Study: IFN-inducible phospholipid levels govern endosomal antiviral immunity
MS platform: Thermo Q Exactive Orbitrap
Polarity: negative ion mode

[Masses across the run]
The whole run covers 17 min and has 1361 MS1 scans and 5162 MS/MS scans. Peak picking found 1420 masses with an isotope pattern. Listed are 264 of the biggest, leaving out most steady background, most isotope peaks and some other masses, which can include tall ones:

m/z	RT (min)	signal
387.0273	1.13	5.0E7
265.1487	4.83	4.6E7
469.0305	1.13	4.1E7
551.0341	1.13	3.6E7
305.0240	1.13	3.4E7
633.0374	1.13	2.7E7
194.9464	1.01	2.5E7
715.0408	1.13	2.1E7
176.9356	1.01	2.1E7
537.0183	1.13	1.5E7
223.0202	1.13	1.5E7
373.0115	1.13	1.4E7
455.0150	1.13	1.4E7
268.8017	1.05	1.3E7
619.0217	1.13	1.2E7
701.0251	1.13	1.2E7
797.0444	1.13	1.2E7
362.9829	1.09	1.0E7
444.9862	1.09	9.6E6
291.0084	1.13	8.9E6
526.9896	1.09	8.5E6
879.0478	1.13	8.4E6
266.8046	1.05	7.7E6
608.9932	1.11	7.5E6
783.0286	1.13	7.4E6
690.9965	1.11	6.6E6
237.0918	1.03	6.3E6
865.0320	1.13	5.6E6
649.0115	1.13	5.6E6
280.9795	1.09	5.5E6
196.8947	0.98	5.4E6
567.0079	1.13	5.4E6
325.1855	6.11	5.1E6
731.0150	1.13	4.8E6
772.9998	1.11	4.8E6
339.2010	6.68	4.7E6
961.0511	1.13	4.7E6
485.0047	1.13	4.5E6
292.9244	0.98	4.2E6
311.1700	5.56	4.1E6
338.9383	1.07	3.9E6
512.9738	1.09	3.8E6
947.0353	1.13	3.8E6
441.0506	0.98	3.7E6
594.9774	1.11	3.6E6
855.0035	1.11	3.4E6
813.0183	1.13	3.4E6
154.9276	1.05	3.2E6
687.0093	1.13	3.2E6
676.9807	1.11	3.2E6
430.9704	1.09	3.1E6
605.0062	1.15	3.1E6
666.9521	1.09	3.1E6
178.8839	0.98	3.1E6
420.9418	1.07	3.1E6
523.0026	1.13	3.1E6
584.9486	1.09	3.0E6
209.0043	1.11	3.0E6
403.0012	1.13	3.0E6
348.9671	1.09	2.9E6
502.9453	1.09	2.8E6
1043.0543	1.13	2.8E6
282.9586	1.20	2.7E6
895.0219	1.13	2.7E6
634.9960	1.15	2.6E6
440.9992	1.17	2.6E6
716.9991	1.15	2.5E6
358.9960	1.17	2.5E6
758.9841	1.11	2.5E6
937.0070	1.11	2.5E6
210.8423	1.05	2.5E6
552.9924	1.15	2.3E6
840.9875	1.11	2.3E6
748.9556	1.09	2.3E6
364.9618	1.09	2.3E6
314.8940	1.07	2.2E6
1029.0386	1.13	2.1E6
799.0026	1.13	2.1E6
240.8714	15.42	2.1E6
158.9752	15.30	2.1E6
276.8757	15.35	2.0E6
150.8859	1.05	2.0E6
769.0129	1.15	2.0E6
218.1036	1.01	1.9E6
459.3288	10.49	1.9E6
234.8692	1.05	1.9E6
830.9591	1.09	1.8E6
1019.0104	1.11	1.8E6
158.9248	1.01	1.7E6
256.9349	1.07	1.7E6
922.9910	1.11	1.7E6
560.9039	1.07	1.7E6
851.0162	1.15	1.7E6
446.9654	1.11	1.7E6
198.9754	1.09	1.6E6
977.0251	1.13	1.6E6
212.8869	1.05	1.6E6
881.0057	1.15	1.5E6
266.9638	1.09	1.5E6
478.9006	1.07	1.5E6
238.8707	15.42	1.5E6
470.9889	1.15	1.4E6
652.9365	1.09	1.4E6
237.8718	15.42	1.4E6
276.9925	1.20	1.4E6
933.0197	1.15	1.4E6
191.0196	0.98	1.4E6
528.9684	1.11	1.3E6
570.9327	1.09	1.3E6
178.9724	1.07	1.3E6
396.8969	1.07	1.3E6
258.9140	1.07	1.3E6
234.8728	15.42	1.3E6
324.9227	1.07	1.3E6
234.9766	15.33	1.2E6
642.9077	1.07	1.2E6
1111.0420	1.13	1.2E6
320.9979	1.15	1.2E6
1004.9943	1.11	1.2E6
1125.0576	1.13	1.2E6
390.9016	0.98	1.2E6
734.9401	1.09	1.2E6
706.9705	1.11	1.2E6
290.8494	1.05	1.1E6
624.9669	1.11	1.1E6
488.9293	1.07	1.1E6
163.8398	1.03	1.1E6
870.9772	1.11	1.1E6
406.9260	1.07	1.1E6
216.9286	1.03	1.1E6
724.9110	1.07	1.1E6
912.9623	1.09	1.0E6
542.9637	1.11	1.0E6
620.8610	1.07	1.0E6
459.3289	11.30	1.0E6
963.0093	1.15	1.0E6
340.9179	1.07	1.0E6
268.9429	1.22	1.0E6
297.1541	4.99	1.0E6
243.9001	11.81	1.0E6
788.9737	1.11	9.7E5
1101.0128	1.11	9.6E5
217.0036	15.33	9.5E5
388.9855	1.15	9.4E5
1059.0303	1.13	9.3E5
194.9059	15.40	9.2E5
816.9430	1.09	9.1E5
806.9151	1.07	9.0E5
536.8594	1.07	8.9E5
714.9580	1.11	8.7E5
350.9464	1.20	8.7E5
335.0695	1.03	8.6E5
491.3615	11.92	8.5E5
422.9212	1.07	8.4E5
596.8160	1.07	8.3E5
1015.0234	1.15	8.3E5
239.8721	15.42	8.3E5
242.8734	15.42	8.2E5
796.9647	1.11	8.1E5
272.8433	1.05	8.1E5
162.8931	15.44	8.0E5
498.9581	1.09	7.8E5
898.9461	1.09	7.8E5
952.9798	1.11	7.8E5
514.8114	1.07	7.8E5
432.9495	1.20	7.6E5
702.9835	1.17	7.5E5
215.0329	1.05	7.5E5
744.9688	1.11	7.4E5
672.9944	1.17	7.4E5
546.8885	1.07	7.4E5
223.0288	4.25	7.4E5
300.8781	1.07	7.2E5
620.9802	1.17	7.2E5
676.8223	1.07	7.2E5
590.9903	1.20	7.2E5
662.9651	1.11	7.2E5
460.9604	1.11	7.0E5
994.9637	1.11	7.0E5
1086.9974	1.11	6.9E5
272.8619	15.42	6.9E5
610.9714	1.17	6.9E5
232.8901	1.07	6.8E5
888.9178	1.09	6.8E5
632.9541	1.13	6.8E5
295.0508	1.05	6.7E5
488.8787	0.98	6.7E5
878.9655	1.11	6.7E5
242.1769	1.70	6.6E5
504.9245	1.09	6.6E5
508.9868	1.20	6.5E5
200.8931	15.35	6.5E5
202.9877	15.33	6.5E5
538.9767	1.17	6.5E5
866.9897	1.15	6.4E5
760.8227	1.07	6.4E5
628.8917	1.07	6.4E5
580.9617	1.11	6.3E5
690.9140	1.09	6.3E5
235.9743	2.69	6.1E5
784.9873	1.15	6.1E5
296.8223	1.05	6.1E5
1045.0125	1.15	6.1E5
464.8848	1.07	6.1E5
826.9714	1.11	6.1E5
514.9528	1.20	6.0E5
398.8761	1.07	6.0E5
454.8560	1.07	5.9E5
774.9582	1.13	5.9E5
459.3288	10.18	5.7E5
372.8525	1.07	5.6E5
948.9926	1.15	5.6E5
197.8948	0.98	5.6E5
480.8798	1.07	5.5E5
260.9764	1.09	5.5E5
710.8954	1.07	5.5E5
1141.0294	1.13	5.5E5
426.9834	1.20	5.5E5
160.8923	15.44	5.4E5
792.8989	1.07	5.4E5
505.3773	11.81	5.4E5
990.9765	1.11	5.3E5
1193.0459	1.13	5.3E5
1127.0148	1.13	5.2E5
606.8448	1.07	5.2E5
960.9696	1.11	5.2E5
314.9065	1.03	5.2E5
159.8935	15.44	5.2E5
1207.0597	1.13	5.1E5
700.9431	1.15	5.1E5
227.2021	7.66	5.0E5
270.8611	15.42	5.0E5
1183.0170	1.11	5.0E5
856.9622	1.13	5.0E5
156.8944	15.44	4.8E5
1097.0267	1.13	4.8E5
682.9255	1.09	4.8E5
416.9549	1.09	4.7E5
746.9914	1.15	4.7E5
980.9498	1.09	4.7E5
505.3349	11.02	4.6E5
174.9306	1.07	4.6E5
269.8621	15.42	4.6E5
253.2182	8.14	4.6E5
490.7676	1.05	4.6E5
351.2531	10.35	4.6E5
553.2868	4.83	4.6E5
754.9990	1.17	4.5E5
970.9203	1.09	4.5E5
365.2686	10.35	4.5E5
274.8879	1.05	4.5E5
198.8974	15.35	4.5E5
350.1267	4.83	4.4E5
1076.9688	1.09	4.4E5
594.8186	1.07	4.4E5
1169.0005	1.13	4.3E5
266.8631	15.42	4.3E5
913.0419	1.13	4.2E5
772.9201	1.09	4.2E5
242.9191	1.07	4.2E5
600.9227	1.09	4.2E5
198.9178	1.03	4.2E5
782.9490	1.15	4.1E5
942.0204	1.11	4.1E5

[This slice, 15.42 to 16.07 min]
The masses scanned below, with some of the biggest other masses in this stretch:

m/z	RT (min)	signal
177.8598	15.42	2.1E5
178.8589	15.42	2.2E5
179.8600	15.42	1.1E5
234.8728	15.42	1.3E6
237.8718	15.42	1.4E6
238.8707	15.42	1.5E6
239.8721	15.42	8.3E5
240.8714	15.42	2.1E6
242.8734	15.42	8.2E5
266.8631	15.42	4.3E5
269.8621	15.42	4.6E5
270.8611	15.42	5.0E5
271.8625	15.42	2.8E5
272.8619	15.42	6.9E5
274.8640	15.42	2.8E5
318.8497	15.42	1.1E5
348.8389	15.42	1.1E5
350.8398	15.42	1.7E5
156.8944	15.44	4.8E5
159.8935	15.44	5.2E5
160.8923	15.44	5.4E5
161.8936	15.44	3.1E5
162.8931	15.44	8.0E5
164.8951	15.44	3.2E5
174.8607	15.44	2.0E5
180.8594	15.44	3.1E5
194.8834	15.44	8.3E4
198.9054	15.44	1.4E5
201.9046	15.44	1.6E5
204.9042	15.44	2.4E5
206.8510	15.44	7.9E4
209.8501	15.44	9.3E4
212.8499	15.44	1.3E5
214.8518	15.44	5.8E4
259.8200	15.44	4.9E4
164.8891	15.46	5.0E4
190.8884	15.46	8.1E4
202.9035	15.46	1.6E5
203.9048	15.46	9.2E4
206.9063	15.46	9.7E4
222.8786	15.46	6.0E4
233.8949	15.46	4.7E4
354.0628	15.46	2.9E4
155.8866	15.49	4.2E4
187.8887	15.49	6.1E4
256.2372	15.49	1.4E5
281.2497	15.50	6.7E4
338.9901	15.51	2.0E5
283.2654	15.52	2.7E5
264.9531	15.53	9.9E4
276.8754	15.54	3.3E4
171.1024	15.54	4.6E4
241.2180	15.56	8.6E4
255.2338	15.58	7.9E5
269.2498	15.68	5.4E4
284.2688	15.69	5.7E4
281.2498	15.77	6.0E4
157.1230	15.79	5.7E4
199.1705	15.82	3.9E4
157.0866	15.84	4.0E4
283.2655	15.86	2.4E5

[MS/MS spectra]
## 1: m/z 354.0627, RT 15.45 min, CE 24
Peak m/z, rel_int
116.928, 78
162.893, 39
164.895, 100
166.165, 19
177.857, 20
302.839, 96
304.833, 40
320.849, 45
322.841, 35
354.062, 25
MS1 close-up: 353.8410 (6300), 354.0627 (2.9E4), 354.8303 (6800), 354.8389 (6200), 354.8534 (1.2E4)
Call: Reads as inorganic or metal-containing ion. The spectrum may be mixed.

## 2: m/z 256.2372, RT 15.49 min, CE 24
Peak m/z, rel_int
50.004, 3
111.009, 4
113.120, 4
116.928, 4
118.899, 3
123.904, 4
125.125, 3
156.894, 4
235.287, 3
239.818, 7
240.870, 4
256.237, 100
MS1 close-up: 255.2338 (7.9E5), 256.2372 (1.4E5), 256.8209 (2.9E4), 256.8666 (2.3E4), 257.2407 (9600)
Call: Ion formula probably C16H31O2-. What was isolated is the M+1 isotope of that ion.

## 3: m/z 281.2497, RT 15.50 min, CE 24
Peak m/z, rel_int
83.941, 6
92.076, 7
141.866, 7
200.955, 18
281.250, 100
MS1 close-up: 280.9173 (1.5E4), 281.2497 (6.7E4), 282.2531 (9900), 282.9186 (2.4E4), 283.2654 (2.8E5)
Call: Ion formula probably C18H33O2-.

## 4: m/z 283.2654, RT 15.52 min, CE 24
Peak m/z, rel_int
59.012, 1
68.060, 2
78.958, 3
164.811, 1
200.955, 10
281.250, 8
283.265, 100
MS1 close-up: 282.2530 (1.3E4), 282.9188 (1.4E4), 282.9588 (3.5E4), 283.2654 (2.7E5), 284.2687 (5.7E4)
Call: Likely formula C18H36O2 ([M-H]-, ion C18H35O2-).

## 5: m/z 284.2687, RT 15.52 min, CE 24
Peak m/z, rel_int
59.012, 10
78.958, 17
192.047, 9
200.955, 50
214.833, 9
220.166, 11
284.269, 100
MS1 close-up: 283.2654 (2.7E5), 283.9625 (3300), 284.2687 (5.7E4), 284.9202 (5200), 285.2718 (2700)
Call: Ion formula C18H35O2-; adduct and structure open. What was isolated is the M+1 isotope of that ion.

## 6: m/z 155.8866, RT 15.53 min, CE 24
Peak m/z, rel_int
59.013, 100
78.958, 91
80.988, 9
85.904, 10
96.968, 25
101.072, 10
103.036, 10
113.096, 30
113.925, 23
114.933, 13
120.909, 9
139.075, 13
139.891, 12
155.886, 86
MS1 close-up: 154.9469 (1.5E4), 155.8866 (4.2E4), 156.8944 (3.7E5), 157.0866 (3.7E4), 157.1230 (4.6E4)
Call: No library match. No confident formula.

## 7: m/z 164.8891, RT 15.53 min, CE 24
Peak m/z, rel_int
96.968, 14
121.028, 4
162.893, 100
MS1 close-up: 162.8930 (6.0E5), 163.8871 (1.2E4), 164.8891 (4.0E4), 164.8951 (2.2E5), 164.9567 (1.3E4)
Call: Reads as inorganic or metal-containing ion. The spectrum may be mixed.

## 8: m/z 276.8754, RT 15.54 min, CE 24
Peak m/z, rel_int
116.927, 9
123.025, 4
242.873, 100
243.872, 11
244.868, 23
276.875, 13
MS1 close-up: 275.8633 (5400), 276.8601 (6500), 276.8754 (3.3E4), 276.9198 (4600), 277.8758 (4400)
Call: Reads as inorganic or metal-containing ion.

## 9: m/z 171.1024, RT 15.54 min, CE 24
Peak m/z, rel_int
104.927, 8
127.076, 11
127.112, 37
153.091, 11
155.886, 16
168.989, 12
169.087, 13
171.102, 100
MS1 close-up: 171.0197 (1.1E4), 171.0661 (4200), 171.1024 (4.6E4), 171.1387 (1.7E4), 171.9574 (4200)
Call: Ion formula probably C9H15O3-.

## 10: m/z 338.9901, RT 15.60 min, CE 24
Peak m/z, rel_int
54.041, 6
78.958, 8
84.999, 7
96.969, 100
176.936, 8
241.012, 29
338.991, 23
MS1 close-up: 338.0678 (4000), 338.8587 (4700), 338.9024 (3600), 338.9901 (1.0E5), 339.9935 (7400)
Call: Ion formula C6H13O12P2-; adduct and structure open. Class: Organooxygen compounds.
Peaks:
78.958 = O3P-
96.969 = H2O4P-
241.012 = C6H10O8P- (H3PO4 lost)
338.991 = precursor

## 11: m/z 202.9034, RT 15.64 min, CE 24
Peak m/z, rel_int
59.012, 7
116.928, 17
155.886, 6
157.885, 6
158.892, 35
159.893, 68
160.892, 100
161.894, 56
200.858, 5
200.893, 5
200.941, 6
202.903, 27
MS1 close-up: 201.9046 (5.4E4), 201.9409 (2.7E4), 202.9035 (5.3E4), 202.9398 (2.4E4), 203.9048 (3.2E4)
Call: Reads as inorganic or metal-containing ion.

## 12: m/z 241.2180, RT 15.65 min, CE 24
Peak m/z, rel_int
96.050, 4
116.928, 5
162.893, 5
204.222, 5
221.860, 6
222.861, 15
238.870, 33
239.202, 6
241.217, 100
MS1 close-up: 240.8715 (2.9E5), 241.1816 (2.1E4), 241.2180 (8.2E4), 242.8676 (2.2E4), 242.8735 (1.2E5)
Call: Reads as inorganic or metal-containing ion. The spectrum may be mixed.

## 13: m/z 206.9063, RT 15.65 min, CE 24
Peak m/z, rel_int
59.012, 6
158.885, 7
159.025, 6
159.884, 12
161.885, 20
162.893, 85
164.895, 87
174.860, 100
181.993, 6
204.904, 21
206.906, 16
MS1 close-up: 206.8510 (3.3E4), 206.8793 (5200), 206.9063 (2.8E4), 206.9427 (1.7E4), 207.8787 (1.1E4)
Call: Reads as inorganic or metal-containing ion. The spectrum may be mixed.

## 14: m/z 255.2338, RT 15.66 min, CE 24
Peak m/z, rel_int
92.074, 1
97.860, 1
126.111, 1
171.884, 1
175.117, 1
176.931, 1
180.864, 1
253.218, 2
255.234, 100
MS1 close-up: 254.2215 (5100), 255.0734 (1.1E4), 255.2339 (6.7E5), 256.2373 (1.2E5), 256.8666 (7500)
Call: Ion formula probably C16H31O2-.

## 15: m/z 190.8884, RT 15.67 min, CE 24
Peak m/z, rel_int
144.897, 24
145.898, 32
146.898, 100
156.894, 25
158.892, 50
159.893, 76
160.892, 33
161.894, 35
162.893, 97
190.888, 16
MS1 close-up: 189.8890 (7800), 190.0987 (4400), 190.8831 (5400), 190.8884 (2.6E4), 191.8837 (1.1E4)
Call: Reads as inorganic or metal-containing ion.

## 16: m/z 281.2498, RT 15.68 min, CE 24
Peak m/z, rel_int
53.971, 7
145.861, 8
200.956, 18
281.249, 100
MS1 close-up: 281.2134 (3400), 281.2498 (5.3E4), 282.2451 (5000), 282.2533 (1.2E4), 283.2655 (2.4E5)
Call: Ion formula probably C18H33O2-.

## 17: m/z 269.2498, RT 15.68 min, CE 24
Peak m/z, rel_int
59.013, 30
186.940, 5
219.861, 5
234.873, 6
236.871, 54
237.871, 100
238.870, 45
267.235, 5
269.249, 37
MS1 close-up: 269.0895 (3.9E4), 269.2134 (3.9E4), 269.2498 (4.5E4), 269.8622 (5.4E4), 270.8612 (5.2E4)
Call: Ion formula probably C17H33O2-. Much of the strong signal is not assigned to this ion. The spectrum may be mixed.

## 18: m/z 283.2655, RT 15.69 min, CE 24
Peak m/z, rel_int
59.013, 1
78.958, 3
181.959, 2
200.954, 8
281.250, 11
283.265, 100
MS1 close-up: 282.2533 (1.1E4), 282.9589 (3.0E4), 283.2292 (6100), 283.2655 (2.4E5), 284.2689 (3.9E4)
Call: Ion formula probably C18H35O2-.

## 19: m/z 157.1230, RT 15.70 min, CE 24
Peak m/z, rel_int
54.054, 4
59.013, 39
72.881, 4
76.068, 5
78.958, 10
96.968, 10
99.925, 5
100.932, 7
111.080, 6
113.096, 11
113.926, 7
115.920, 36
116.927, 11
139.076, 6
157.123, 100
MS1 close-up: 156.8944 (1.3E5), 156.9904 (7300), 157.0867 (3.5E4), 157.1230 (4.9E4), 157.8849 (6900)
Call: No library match. No confident formula. The spectrum may be mixed.

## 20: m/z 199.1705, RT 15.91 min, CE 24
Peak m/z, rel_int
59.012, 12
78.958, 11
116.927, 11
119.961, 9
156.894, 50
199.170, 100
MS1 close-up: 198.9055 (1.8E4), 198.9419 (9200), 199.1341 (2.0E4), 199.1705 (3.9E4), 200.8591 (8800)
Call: Reads as inorganic or metal-containing ion. A better scan would help confirm this. The spectrum may be mixed.

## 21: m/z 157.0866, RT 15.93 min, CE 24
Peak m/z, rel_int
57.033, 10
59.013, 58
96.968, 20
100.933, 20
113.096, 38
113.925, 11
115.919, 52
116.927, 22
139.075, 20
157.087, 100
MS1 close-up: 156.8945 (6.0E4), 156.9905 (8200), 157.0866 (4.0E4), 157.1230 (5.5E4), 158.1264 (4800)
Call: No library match. No confident formula. Losses from the precursor: H2O to 139.075, CO2 to 113.096. The spectrum may be mixed.

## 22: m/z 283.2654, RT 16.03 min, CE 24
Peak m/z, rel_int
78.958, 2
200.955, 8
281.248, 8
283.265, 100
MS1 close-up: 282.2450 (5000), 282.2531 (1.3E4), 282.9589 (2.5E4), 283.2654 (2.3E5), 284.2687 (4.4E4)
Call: Likely formula C18H36O2 ([M-H]-, ion C18H35O2-).

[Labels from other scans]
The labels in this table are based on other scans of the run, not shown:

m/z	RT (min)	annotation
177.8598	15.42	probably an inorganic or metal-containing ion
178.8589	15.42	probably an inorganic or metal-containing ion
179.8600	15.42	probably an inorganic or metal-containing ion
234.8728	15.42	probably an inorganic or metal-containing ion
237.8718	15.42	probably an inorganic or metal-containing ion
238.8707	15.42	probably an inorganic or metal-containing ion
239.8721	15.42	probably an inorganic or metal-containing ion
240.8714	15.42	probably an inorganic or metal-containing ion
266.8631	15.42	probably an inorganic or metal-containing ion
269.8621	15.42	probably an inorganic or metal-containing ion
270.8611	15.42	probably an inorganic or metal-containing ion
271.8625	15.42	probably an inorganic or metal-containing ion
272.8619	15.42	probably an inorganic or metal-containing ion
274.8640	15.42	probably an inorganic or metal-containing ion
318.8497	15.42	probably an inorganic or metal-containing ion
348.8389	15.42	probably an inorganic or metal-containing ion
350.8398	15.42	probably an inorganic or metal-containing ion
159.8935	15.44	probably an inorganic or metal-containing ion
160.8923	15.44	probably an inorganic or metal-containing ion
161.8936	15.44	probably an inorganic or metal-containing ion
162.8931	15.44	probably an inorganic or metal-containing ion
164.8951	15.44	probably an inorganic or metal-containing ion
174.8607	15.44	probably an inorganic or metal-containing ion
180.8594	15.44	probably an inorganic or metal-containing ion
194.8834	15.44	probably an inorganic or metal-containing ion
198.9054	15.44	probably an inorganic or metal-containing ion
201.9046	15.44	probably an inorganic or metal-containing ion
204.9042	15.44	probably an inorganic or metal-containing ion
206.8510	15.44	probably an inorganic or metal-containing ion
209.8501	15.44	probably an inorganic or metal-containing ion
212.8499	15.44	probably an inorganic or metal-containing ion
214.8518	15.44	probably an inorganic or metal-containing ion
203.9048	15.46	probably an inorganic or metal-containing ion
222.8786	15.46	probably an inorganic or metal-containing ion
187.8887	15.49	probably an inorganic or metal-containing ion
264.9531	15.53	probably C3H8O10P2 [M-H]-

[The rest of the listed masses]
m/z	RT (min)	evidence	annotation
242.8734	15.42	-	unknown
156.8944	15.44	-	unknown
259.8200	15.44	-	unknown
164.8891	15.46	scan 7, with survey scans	probably an isotope peak of 162.8931
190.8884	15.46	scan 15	probably an inorganic or metal-containing ion
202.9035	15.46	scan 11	probably an inorganic or metal-containing ion
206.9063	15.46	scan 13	probably an inorganic or metal-containing ion
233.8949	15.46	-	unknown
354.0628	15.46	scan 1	probably an inorganic or metal-containing ion
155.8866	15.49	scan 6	unknown
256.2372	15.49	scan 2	perhaps an isotope peak of C16H31O2-
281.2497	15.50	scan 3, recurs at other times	tentatively C18H33O2- (perhaps background, or a peak's tail)
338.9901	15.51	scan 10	C6H13O12P2-
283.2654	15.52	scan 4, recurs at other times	probably C18H36O2 [M-H]- (perhaps background, or a peak's tail)
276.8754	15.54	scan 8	probably an inorganic or metal-containing ion
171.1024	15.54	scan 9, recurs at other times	tentatively C9H15O3- (perhaps background, or a peak's tail)
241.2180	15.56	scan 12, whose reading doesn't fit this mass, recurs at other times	unknown (perhaps background, or a peak's tail)
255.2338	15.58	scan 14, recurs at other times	tentatively C16H31O2- (perhaps background, or a peak's tail)
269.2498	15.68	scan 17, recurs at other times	tentatively C17H33O2- (the spectrum may be mixed) (perhaps background, or a peak's tail)
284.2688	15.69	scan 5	perhaps an isotope peak of C18H35O2-
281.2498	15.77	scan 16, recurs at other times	tentatively C18H33O2- (perhaps background, or a peak's tail)
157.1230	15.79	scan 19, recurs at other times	unknown (perhaps background, or a peak's tail)
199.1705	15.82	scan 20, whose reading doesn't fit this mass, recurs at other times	unknown (perhaps background, or a peak's tail)
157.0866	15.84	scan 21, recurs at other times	unknown (perhaps background, or a peak's tail)
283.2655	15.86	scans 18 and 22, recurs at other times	probably C18H36O2 [M-H]- (perhaps background, or a peak's tail)